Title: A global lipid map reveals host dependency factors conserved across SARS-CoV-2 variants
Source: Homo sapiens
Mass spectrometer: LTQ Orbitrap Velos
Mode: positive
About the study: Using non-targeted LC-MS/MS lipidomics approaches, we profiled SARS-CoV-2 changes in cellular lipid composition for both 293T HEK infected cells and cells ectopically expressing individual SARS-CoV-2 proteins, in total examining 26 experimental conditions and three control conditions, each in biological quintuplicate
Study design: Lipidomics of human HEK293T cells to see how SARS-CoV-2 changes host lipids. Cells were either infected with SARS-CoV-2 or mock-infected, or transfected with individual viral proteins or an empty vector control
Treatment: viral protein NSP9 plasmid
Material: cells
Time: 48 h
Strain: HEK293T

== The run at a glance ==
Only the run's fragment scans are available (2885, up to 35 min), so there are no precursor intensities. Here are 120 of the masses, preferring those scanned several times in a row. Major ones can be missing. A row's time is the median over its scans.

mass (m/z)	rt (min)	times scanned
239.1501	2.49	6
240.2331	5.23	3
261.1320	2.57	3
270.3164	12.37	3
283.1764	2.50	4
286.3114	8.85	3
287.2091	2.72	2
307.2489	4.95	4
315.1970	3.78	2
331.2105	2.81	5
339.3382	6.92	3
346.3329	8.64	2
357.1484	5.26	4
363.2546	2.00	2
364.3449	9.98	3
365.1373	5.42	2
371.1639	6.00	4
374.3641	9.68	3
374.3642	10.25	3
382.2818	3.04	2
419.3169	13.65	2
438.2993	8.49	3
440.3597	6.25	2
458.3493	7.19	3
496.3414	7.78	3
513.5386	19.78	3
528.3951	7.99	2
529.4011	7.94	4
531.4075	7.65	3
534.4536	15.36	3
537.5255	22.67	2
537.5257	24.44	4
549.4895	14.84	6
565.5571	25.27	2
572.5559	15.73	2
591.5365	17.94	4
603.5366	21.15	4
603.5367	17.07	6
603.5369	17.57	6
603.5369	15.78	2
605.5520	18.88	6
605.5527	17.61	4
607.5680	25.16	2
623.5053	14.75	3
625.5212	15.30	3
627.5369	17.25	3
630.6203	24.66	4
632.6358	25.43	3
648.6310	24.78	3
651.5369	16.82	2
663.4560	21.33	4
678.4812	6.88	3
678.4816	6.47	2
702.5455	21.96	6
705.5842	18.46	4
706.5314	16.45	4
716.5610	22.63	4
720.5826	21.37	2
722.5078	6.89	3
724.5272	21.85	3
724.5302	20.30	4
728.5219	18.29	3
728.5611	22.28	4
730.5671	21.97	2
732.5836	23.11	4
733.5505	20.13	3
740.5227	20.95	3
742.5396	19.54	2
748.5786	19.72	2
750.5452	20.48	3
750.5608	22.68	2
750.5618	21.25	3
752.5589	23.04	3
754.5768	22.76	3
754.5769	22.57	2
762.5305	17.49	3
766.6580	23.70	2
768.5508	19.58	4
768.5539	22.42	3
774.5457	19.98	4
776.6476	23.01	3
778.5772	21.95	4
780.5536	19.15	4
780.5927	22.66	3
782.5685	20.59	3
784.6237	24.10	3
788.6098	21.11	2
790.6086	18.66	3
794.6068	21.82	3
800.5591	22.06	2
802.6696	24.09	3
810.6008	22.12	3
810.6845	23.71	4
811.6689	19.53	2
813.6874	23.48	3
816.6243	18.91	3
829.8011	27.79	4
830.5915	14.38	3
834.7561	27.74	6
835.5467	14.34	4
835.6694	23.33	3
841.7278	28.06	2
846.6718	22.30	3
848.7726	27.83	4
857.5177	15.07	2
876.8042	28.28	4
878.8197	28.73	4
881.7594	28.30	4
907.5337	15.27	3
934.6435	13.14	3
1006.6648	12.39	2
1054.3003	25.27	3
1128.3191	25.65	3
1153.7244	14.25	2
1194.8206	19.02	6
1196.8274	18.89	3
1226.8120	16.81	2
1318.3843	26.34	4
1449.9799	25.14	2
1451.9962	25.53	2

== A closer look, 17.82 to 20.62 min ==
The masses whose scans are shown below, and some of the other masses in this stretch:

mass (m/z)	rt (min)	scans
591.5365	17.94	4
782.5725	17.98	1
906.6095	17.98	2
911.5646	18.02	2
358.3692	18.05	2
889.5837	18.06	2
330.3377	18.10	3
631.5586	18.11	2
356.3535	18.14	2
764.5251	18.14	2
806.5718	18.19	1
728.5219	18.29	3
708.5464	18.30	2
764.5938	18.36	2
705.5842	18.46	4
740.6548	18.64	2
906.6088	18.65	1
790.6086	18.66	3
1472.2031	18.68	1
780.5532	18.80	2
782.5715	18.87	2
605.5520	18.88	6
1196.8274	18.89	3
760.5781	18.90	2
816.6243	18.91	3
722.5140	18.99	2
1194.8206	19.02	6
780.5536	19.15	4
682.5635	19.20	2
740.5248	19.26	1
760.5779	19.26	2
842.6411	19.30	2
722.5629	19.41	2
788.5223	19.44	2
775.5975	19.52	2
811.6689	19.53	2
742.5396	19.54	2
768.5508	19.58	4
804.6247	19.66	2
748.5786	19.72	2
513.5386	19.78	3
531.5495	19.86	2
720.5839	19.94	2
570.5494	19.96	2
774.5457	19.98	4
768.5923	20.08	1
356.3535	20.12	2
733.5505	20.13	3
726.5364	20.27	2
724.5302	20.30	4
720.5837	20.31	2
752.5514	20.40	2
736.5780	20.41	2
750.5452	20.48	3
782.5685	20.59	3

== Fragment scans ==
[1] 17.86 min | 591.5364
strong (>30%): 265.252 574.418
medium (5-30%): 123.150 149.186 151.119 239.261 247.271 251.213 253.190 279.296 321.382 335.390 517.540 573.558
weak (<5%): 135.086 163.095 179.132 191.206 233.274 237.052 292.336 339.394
Tentative composition C38H71O4+. Some main peaks are unassigned, so the spectrum may be mixed.

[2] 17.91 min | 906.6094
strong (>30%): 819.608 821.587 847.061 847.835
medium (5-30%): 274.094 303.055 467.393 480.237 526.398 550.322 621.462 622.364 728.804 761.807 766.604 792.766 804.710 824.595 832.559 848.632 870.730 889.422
Tentative composition C47H89NO13P+. This scan alone may not settle the call.

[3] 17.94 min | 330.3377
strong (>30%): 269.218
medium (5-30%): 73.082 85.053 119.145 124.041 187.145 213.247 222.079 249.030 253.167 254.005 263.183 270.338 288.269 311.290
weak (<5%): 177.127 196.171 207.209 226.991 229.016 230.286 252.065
Tentative composition C20H44NO2+. Some main peaks are unassigned, so the spectrum may be mixed.

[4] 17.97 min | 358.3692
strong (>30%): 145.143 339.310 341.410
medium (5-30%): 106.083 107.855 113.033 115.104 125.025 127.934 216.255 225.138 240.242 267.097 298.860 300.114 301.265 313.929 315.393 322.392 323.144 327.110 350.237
Tentative composition C22H48NO2+.

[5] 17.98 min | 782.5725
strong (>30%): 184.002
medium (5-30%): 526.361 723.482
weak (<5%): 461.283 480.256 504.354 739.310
Tentatively the lipid PC 36:4 (C44H80NO8P, [M+H]+).

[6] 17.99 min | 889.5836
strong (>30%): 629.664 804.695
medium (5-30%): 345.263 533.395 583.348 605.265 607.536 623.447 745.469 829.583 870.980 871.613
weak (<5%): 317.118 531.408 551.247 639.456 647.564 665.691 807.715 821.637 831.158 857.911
Tentative composition C47H86O13P+. This scan alone may not settle the call.

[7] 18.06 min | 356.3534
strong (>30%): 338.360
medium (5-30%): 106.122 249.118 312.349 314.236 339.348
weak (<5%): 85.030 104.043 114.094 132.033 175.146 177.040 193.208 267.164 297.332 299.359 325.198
Tentative composition C22H46NO2+. Some main peaks are unassigned, so the spectrum may be mixed.

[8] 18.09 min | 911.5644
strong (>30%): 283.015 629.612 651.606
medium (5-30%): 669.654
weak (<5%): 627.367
Likely formula C47H85O13P ([M+Na]+, ion C47H85NaO13P+). This scan alone may not settle the call.

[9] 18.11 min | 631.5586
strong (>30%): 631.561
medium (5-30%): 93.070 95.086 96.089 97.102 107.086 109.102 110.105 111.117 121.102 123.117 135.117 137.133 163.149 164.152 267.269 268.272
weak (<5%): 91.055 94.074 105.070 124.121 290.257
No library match. Tentative formulas, best first: C43H71N2O+ 0.10. Small ions: 109.102 C8H13+, 107.086 C8H11+, 97.102 C7H13+, 95.086 C7H11+, 93.070 C7H9+.

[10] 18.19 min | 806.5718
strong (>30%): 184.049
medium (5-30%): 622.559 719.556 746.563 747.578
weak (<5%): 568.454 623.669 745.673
Tentative composition C46H81NO8P+. This scan alone may not settle the call.

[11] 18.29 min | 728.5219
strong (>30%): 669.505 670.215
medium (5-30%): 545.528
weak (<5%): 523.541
Composition C38H76NNaO8P+; not identified further. This scan alone may not settle the call.

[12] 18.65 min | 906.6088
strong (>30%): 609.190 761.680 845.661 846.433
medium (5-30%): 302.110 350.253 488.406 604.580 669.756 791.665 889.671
Tentative composition C47H89NO13P+. This ion alone may not settle the call. Some main peaks are unassigned, so the spectrum may be mixed.

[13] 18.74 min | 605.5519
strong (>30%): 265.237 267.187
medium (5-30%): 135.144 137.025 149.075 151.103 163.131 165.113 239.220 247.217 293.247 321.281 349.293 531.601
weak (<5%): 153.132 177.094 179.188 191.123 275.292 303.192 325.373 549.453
Tentative composition C39H73O4+. This scan alone may not settle the call. Some main peaks are unassigned, so the spectrum may be mixed.

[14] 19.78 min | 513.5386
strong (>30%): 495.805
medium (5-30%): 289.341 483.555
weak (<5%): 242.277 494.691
Likely inorganic or metal-containing ion. This scan alone may not settle the call.

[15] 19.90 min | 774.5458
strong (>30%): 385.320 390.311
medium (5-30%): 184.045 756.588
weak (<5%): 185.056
Tentative composition C45H77NO7P+. This scan alone may not settle the call.

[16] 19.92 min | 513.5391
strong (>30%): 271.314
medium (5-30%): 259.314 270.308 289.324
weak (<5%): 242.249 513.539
Likely inorganic or metal-containing ion. This scan alone may not settle the call.

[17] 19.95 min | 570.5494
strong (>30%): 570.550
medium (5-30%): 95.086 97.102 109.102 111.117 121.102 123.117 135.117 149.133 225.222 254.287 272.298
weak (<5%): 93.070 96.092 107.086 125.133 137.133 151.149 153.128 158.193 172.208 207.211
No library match. No confident formula. Small ions: 135.117 C10H15+, 123.117 C9H15+, 121.102 C9H13+, 109.102 C8H13+, 95.086 C7H11+.

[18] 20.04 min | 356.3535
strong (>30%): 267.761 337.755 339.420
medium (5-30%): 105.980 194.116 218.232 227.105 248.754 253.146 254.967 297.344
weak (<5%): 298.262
Tentative composition C22H46NO2+. Some main peaks are unassigned, so the spectrum may be mixed.

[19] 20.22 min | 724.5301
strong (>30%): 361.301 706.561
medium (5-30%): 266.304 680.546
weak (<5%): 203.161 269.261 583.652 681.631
Composition C41H75NO7P+; not identified further. This scan alone may not settle the call.

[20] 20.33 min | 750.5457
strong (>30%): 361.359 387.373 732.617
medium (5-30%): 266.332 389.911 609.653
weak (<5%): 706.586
Tentative composition C43H77NO7P+. This scan alone may not settle the call.

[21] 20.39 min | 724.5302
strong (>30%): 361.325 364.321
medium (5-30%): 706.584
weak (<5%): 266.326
Tentative composition C41H75NO7P+. This scan alone may not settle the call.

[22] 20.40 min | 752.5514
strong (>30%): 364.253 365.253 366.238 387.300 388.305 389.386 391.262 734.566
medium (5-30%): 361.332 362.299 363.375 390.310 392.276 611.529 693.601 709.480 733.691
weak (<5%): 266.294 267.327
Tentative composition C43H77NO7P+. The selected precursor is its M+2 isotope peak.

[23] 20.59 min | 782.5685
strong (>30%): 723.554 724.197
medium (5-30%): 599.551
Tentative composition C42H82NNaO8P+. This scan alone may not settle the call.

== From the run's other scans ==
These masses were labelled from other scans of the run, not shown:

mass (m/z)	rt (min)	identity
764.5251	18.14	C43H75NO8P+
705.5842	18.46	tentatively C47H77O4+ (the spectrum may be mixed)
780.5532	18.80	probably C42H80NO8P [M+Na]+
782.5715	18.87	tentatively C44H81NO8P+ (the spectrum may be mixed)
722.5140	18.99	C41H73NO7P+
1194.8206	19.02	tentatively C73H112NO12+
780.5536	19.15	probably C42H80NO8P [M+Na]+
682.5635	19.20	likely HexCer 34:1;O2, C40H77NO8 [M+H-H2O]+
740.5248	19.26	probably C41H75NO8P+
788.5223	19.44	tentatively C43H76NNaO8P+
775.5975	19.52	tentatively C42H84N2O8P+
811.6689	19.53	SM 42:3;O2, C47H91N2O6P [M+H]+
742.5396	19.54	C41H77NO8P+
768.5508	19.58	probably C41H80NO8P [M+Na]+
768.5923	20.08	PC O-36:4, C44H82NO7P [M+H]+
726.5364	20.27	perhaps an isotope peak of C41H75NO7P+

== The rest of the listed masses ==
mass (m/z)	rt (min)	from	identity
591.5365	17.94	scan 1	tentatively C38H71O4+ (the spectrum may be mixed)
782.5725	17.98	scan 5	tentatively PC 36:4, C44H80NO8P [M+H]+
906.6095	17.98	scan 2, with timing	probably [M+NH4]+ of the molecule that gives 911.5646 (C47H85O13P)
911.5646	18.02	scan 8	probably C47H85O13P [M+Na]+
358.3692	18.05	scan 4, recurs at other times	tentatively C22H48NO2+ (perhaps background, or a peak's tail)
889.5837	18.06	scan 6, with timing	probably [M+H]+ of the molecule that gives 911.5646 (C47H85O13P)
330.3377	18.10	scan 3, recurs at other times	tentatively C20H44NO2+ (the spectrum may be mixed) (perhaps background, or a peak's tail)
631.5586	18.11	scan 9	unlabelled
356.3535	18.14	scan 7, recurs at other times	tentatively C22H46NO2+ (the spectrum may be mixed) (perhaps background, or a peak's tail)
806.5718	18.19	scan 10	tentatively C46H81NO8P+
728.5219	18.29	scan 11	probably C38H76NNaO8P+
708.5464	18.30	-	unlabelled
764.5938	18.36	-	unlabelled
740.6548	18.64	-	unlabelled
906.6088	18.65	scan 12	tentatively C47H89NO13P+ (the spectrum may be mixed)
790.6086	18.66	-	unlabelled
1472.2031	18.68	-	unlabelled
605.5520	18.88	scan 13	tentatively C39H73O4+ (the spectrum may be mixed)
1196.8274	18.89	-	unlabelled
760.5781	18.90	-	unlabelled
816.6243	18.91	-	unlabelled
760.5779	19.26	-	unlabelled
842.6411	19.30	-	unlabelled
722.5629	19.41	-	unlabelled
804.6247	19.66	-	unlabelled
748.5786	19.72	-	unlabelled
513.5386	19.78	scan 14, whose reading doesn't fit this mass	unlabelled
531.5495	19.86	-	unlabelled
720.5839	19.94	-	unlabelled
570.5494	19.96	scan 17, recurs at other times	unlabelled (perhaps background, or a peak's tail)
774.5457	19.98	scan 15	tentatively C45H77NO7P+
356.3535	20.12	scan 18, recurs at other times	tentatively C22H46NO2+ (the spectrum may be mixed) (perhaps background, or a peak's tail)
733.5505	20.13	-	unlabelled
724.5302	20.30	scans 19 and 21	probably C41H75NO7P+
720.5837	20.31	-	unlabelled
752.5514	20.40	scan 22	perhaps an isotope peak of C43H77NO7P+
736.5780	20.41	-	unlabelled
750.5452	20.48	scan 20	tentatively C43H77NO7P+
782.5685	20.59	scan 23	tentatively C42H82NNaO8P+

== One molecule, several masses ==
- At 18.02 min, 3 masses probably come from one molecule, C47H85O13P: 911.5646 [M+Na]+, 889.5837 [M+H]+ and 906.6095 [M+NH4]+.